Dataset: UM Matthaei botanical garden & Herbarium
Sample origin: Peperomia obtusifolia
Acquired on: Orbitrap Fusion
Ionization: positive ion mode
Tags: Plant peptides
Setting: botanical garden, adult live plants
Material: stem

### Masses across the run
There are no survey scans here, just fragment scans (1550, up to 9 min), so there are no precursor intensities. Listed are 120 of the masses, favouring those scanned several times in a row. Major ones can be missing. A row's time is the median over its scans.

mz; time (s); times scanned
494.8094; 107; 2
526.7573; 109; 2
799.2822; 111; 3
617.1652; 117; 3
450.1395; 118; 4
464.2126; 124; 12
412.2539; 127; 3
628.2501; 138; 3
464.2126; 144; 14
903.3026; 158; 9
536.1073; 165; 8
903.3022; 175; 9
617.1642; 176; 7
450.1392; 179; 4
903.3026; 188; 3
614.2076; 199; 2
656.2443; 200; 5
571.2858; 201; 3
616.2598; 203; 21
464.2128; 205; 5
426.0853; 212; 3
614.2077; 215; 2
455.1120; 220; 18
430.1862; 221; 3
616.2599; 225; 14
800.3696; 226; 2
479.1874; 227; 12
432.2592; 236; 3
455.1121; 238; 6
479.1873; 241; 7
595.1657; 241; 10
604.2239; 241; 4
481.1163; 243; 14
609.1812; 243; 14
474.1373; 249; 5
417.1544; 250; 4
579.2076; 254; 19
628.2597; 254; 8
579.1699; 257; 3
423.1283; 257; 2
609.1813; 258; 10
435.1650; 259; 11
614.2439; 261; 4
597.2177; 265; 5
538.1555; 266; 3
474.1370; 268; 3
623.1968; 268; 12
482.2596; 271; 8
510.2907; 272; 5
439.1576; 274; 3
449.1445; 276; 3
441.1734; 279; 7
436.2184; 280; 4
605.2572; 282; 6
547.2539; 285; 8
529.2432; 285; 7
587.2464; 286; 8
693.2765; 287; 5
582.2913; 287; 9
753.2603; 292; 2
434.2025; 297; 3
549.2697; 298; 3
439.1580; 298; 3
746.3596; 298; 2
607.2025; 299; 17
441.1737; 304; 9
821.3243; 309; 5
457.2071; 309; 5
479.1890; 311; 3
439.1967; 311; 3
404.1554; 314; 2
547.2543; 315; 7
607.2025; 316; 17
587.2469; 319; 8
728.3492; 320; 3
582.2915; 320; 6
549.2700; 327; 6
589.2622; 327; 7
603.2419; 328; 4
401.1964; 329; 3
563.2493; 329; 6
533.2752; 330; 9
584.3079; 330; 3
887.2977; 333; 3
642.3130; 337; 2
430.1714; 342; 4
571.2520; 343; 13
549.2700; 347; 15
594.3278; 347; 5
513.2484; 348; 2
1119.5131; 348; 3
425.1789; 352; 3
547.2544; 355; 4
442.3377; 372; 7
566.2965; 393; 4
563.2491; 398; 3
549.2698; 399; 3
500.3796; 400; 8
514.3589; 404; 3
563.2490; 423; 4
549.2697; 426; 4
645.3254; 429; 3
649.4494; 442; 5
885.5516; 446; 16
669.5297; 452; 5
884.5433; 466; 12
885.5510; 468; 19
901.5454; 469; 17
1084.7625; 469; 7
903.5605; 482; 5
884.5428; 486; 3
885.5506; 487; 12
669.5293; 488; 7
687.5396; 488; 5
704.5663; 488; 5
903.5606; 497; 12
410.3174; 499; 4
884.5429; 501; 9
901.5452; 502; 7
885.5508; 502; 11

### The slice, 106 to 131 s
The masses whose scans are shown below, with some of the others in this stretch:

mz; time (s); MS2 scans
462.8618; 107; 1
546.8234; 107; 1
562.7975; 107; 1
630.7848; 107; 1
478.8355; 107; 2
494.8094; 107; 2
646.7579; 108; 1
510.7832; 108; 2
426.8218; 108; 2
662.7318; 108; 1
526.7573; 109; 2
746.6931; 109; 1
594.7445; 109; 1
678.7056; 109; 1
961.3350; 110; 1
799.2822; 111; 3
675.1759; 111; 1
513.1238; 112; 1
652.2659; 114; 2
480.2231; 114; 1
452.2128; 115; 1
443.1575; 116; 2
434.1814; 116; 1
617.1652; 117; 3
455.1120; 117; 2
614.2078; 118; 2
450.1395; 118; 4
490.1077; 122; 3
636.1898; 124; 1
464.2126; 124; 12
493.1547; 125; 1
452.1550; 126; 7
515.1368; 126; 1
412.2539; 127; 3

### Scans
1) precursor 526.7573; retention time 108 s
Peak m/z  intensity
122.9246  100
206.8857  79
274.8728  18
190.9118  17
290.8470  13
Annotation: Reads as inorganic or metal-containing ion. (p = 0.80)

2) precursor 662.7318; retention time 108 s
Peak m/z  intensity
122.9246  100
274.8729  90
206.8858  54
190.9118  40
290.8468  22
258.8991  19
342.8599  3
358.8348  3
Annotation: Reads as inorganic or metal-containing ion. (p = 0.80)

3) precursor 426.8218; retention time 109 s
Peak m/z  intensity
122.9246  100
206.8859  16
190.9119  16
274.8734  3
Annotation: Reads as inorganic or metal-containing ion. (p = 0.80)

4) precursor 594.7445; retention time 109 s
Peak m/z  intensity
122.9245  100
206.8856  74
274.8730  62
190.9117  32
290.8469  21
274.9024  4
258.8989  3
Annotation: Reads as inorganic or metal-containing ion. (p = 0.80)

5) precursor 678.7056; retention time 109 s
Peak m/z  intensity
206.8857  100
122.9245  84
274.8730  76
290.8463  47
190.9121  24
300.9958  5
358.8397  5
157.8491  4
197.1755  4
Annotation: Reads as inorganic or metal-containing ion. (p = 0.80)

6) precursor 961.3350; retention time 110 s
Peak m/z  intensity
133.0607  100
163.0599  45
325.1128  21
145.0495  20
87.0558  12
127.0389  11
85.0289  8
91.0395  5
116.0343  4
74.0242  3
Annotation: Small ions: 87.0558 C3H7N2O+, 85.0289 C4H5O2+.

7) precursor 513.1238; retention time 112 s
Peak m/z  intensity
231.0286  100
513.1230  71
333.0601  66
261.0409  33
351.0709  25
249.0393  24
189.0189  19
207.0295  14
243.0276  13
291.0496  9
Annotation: Neutral losses: C6H10O5 to 351.0709, C6H12O6 to 333.0601, C12H20O10 to 189.0189. Formula candidates: C16H26N4O13P+ 0.62. The first would be C16H25N4O13P as [M+H]+.

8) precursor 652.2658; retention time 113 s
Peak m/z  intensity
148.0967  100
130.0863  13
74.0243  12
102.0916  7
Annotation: Small ions: 148.0967 C6H14NO3+, 102.0916 C5H12NO+, 74.0243 C2H4NO2+. Formula candidates: C24H46NO19+ 0.88.

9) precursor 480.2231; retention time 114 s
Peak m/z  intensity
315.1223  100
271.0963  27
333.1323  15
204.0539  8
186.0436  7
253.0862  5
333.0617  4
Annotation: Ion formula probably C24H34NO9+. (p = 0.80)

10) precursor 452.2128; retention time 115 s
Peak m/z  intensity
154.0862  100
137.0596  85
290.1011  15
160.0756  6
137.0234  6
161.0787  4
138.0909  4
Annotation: Formula candidates: C19H34NO11+ 0.90. The first would be C19H30O11 as [M+NH4]+. Under C19H34NO11+: assigned ions: 160.0756 C10H10NO+, 154.0862 C8H12NO2+, 137.0596 C8H9O2+, 137.0234 C7H5O3+.

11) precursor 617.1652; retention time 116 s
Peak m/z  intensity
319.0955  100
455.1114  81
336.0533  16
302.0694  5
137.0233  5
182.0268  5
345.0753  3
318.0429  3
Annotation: Fragments: 336.0533 C15H14NO6S+, 302.0694 C12H16NO6S+. Likely formula C25H32N2O14S ([M+H]+, ion C25H33N2O14S+). (p = 0.93) Likely class: Carboxylic acids and derivatives.

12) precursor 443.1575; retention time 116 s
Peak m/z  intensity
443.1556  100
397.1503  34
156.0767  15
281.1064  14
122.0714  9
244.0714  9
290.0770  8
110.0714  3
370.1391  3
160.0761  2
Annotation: Neutral losses: C6H10O5 to 281.1064. Small ions: 156.0767 C6H10N3O2+, 122.0714 C6H8N3+, 110.0714 C5H8N3+. Formula candidates: C21H23N4O7+ 0.29.

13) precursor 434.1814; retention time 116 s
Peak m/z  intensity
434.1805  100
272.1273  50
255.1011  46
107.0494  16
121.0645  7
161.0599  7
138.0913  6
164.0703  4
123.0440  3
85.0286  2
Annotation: Neutral losses: C6H10O5 to 272.1273. Fragments: 272.1273 C16H18NO3+, 255.1011 C16H15O3+, 161.0599 C10H9O2+, 138.0913 C8H12NO+, 121.0645 C8H9O+, 107.0494 C7H7O+. [M+H]+ of C22H27NO8; a weak lead is OCC1OC(Oc2ccc(CC3NCCc4cc(O)c(O)cc43)cc2)C(O)C(O)C1O or something close to it. (p = 0.52). Likely class: Isoquinolines and derivatives.
Candidates for C22H27NO8 [M+H]+, with the chance of each: 0.44 OCC1OC(Oc2ccc(CC3NCCc4cc(O)c(O)cc43)cc2)C(O)C(O)C1O; 0.56 none of these

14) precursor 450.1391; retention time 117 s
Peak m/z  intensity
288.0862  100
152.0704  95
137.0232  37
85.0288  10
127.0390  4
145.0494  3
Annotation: Assigned ions: 288.0862 C15H14NO5+, 152.0704 C8H10NO2+, 137.0232 C7H5O3+, 85.0288 C4H5O2+. Composition C21H24NO10+; not identified further. (p = 0.95)

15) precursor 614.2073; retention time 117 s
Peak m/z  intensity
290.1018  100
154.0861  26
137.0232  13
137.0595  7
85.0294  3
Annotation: Peaks explained: 290.1018 C15H16NO5+, 154.0861 C8H12NO2+, 137.0595 C8H9O2+, 137.0232 C7H5O3+. Composition C27H36NO15+; not identified further. (p = 1.00)

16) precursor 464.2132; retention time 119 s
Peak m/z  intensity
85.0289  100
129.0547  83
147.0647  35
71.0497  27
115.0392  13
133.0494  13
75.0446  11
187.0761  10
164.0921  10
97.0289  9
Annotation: Peaks explained: 147.0647 C6H11O4+, 133.0494 C5H9O4+, 129.0547 C6H9O3+, 115.0392 C5H7O3+, 85.0289 C4H5O2+, 71.0497 C4H7O+. Likely formula C20H30O11 ([M+NH4]+, ion C20H34NO11+). (p = 0.98). Likely class: Organooxygen compounds.
Candidates for C20H30O11 [M+NH4]+, with the chance of each: 0.08 crosatoside B, CC1OC(OC2C(OCCc3ccc(O)cc3)OC(CO)C(O)C2O)C(O)C(O)C1O; 0.07 CC1OC(OCC2OC(Oc3ccc(CCO)cc3)C(O)C(O)C2O)C(O)C(O)C1O; 0.05 CC1OC(OCC2OC(OCCc3ccc(O)cc3)C(O)C(O)C2O)C(O)C(O)C1O; 0.80 none of these

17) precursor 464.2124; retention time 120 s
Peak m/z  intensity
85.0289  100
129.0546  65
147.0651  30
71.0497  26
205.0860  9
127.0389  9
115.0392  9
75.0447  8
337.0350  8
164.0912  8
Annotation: Likely formula C20H30O11 ([M+NH4]+, ion C20H34NO11+). (p = 0.97). Likely class: Organooxygen compounds.
Candidates for C20H30O11 [M+NH4]+, with the chance of each: 0.08 crosatoside B, CC1OC(OC2C(OCCc3ccc(O)cc3)OC(CO)C(O)C2O)C(O)C(O)C1O; 0.07 CC1OC(OCC2OC(Oc3ccc(CCO)cc3)C(O)C(O)C2O)C(O)C(O)C1O; 0.05 CC1OC(OCC2OC(OCCc3ccc(O)cc3)C(O)C(O)C2O)C(O)C(O)C1O; 0.80 none of these

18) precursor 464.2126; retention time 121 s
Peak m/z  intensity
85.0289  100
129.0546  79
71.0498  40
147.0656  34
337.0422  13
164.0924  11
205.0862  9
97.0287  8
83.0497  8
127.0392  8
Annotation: Likely formula C20H30O11 ([M+NH4]+, ion C20H34NO11+). (p = 0.98).
Candidates for C20H30O11 [M+NH4]+, with the chance of each: 0.08 crosatoside B, CC1OC(OC2C(OCCc3ccc(O)cc3)OC(CO)C(O)C2O)C(O)C(O)C1O; 0.07 CC1OC(OCC2OC(Oc3ccc(CCO)cc3)C(O)C(O)C2O)C(O)C(O)C1O; 0.05 CC1OC(OCC2OC(OCCc3ccc(O)cc3)C(O)C(O)C2O)C(O)C(O)C1O; 0.80 none of these

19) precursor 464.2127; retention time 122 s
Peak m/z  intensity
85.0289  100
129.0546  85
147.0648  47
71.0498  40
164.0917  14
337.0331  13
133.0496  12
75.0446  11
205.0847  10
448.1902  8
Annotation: Likely formula C20H30O11 ([M+NH4]+, ion C20H34NO11+). (p = 0.97). Likely class: Organooxygen compounds.
Candidates for C20H30O11 [M+NH4]+, with the chance of each: 0.08 crosatoside B, CC1OC(OC2C(OCCc3ccc(O)cc3)OC(CO)C(O)C2O)C(O)C(O)C1O; 0.07 CC1OC(OCC2OC(Oc3ccc(CCO)cc3)C(O)C(O)C2O)C(O)C(O)C1O; 0.05 CC1OC(OCC2OC(OCCc3ccc(O)cc3)C(O)C(O)C2O)C(O)C(O)C1O; 0.80 none of these

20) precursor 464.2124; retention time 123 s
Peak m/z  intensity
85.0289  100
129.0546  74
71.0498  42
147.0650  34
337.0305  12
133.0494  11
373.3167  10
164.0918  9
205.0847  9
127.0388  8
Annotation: Likely formula C20H30O11 ([M+NH4]+, ion C20H34NO11+). (p = 0.97). Likely class: Organooxygen compounds.
Candidates for C20H30O11 [M+NH4]+, with the chance of each: 0.08 crosatoside B, CC1OC(OC2C(OCCc3ccc(O)cc3)OC(CO)C(O)C2O)C(O)C(O)C1O; 0.07 CC1OC(OCC2OC(Oc3ccc(CCO)cc3)C(O)C(O)C2O)C(O)C(O)C1O; 0.05 CC1OC(OCC2OC(OCCc3ccc(O)cc3)C(O)C(O)C2O)C(O)C(O)C1O; 0.80 none of these

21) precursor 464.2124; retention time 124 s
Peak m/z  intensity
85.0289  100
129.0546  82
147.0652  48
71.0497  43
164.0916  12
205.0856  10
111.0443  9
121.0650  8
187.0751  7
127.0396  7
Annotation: Likely formula C20H30O11 ([M+NH4]+, ion C20H34NO11+). (p = 1.00). Likely class: Organooxygen compounds.
Candidates for C20H30O11 [M+NH4]+, with the chance of each: 0.08 crosatoside B, CC1OC(OC2C(OCCc3ccc(O)cc3)OC(CO)C(O)C2O)C(O)C(O)C1O; 0.07 CC1OC(OCC2OC(Oc3ccc(CCO)cc3)C(O)C(O)C2O)C(O)C(O)C1O; 0.05 CC1OC(OCC2OC(OCCc3ccc(O)cc3)C(O)C(O)C2O)C(O)C(O)C1O; 0.80 none of these

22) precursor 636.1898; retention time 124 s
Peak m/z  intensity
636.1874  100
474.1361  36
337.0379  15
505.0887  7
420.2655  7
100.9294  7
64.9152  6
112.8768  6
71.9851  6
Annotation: Neutral losses: C6H10O5 to 474.1361. Ion formula probably C27H35NNaO15+. This scan alone may not settle the call. (p = 0.72)

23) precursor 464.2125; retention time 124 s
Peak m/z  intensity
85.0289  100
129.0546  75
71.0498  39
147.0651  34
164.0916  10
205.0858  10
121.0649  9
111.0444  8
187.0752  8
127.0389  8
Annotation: Likely formula C20H30O11 ([M+NH4]+, ion C20H34NO11+). (p = 0.99). Likely class: Organooxygen compounds.
Candidates for C20H30O11 [M+NH4]+, with the chance of each: 0.08 crosatoside B, CC1OC(OC2C(OCCc3ccc(O)cc3)OC(CO)C(O)C2O)C(O)C(O)C1O; 0.07 CC1OC(OCC2OC(Oc3ccc(CCO)cc3)C(O)C(O)C2O)C(O)C(O)C1O; 0.05 CC1OC(OCC2OC(OCCc3ccc(O)cc3)C(O)C(O)C2O)C(O)C(O)C1O; 0.80 none of these

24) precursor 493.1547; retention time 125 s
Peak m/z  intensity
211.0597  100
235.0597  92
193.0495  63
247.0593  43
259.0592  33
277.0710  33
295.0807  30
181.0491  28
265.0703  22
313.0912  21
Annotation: Likely formula C20H28O14 ([M+H]+, ion C20H29O14+). (p = 0.98). Likely class: Organooxygen compounds.
Candidates for C20H28O14 [M+H]+, with the chance of each: 0.05 CC(=O)c1c(O)cc(O)c(C2OC(CO)C(O)C(O)C2O)c1OC1OC(CO)C(O)C(O)C1O (in silico); 0.04 CC(=O)c1c(O)cc(OC2OC(CO)C(O)C(O)C2O)c(C2OC(CO)C(O)C(O)C2O)c1O (in silico); 0.03 CC(=O)c1c(OC2OC(CO)C(O)C(O)C2O)cc(O)c(C2OC(CO)C(O)C(O)C2O)c1O; 0.88 none of these

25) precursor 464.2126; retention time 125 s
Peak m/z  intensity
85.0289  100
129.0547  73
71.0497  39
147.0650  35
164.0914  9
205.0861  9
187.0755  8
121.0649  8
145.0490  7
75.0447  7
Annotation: Fragments: 129.0547 C6H9O3+, 85.0289 C4H5O2+. Likely formula C20H30O11 ([M+NH4]+, ion C20H34NO11+). (p = 1.00). Likely class: Organooxygen compounds.
Candidates for C20H30O11 [M+NH4]+, with the chance of each: 0.08 crosatoside B, CC1OC(OC2C(OCCc3ccc(O)cc3)OC(CO)C(O)C2O)C(O)C(O)C1O; 0.07 CC1OC(OCC2OC(Oc3ccc(CCO)cc3)C(O)C(O)C2O)C(O)C(O)C1O; 0.05 CC1OC(OCC2OC(OCCc3ccc(O)cc3)C(O)C(O)C2O)C(O)C(O)C1O; 0.80 none of these

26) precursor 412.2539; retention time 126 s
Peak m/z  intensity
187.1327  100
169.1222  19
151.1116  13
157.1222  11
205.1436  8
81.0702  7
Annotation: Assigned product ions: 205.1436 C10H21O4+, 187.1327 C10H19O3+, 169.1222 C10H17O2+, 157.1222 C9H17O2+, 151.1116 C10H15O+, 81.0702 C6H9+. Likely formula C18H34O9 ([M+NH4]+, ion C18H38NO9+). (p = 0.92)

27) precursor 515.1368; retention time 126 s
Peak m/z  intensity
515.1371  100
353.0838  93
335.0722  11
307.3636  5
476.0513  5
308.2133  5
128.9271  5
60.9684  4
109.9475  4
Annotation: Elutes with scan 24, and the two masses fit one molecule, C20H28O14, as [M+H]+ there and [M+Na]+ here. Neutral losses: C6H10O5 to 353.0838, C6H12O6 to 335.0722. [M+Na]+ of C20H28O14; a weak lead is 6-O-Vanilloylsucrose, COc1cc(C(=O)OCC2OC(OC3(CO)OC(CO)C(O)C3O)C(O)C(O)C2O)ccc1O or something close to it. (p = 0.57)

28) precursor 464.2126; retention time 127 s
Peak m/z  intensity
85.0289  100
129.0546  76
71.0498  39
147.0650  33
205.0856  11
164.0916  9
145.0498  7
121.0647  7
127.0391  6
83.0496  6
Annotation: Likely formula C20H30O11 ([M+NH4]+, ion C20H34NO11+). (p = 1.00). Likely class: Organooxygen compounds.
Candidates for C20H30O11 [M+NH4]+, with the chance of each: 0.08 crosatoside B, CC1OC(OC2C(OCCc3ccc(O)cc3)OC(CO)C(O)C2O)C(O)C(O)C1O; 0.07 CC1OC(OCC2OC(Oc3ccc(CCO)cc3)C(O)C(O)C2O)C(O)C(O)C1O; 0.05 CC1OC(OCC2OC(OCCc3ccc(O)cc3)C(O)C(O)C2O)C(O)C(O)C1O; 0.80 none of these

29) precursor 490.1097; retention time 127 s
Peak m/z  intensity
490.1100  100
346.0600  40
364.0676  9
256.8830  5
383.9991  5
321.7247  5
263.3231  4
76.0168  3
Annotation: Ion formula probably C21H25KNO10+. Another ion of the same compound would help confirm this. (p = 0.59)

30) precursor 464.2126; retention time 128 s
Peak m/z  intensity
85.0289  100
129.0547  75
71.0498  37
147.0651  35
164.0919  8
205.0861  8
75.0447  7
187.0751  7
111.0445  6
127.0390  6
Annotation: Likely formula C20H30O11 ([M+NH4]+, ion C20H34NO11+). (p = 1.00). Likely class: Organooxygen compounds.
Candidates for C20H30O11 [M+NH4]+, with the chance of each: 0.08 crosatoside B, CC1OC(OC2C(OCCc3ccc(O)cc3)OC(CO)C(O)C2O)C(O)C(O)C1O; 0.07 CC1OC(OCC2OC(Oc3ccc(CCO)cc3)C(O)C(O)C2O)C(O)C(O)C1O; 0.05 CC1OC(OCC2OC(OCCc3ccc(O)cc3)C(O)C(O)C2O)C(O)C(O)C1O; 0.80 none of these

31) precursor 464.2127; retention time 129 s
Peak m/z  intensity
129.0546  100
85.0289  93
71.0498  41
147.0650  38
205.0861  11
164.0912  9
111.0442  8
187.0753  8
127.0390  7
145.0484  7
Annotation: Likely formula C20H30O11 ([M+NH4]+, ion C20H34NO11+). (p = 1.00). Likely class: Organooxygen compounds.
Candidates for C20H30O11 [M+NH4]+, with the chance of each: 0.08 crosatoside B, CC1OC(OC2C(OCCc3ccc(O)cc3)OC(CO)C(O)C2O)C(O)C(O)C1O; 0.07 CC1OC(OCC2OC(Oc3ccc(CCO)cc3)C(O)C(O)C2O)C(O)C(O)C1O; 0.05 CC1OC(OCC2OC(OCCc3ccc(O)cc3)C(O)C(O)C2O)C(O)C(O)C1O; 0.80 none of these

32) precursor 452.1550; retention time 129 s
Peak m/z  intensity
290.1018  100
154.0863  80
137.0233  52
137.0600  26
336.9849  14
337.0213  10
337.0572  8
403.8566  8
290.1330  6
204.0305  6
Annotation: Likely formula C21H25NO10 ([M+H]+, ion C21H26NO10+). (p = 0.96) Likely class: Organooxygen compounds.

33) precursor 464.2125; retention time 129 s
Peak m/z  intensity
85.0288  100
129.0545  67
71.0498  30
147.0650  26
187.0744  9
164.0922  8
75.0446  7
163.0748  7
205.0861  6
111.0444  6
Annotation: Peaks explained: 147.0650 C6H11O4+, 129.0545 C6H9O3+, 85.0288 C4H5O2+, 71.0498 C4H7O+. Likely formula C20H30O11 ([M+NH4]+, ion C20H34NO11+). (p = 0.98). Likely class: Organooxygen compounds.
Candidates for C20H30O11 [M+NH4]+, with the chance of each: 0.08 crosatoside B, CC1OC(OC2C(OCCc3ccc(O)cc3)OC(CO)C(O)C2O)C(O)C(O)C1O; 0.07 CC1OC(OCC2OC(Oc3ccc(CCO)cc3)C(O)C(O)C2O)C(O)C(O)C1O; 0.05 CC1OC(OCC2OC(OCCc3ccc(O)cc3)C(O)C(O)C2O)C(O)C(O)C1O; 0.80 none of these

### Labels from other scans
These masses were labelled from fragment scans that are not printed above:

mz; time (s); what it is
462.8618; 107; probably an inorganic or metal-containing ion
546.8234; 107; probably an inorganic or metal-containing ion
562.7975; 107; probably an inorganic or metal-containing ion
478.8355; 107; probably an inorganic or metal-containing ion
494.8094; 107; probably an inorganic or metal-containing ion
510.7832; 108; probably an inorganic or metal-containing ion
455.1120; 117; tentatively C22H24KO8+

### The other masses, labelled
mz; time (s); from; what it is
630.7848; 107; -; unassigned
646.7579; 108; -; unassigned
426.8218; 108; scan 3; probably an inorganic or metal-containing ion
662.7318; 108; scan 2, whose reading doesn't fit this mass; unassigned
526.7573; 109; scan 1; probably an inorganic or metal-containing ion
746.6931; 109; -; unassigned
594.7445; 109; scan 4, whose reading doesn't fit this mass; unassigned
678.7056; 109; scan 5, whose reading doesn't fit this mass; unassigned
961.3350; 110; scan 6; unassigned
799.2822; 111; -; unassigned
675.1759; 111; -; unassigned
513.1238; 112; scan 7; unassigned
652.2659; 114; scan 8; unassigned
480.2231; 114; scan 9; tentatively C24H34NO9+
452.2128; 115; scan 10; unassigned
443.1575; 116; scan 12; unassigned
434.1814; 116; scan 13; tentatively OCC1OC(Oc2ccc(CC3NCCc4cc(O)c(O)cc43)cc2)C(O)C(O)C1O or an isomer, C22H27NO8 [M+H]+
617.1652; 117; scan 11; probably C25H32N2O14S [M+H]+
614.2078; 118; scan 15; C27H36NO15+
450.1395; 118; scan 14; C21H24NO10+
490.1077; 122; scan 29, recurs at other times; tentatively C21H25KNO10+ (perhaps background, or a peak's tail)
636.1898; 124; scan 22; tentatively C27H35NNaO15+
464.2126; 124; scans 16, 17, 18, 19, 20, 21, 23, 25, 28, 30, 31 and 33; probably C20H30O11 [M+NH4]+
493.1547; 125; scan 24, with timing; probably [M+H]+ of the molecule that gives 515.1368 (tentatively 6-O-Vanilloylsucrose or an isomer)
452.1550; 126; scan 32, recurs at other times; probably C21H25NO10 [M+H]+ (perhaps background, or a peak's tail)
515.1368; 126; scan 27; tentatively 6-O-Vanilloylsucrose or an isomer, C20H28O14 [M+Na]+
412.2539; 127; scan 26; probably C18H34O9 [M+NH4]+

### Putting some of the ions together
- At 126 s, 2 masses probably come from one molecule, tentatively 6-O-Vanilloylsucrose or an isomer (C20H28O14): 515.1368 [M+Na]+ and 493.1547 [M+H]+.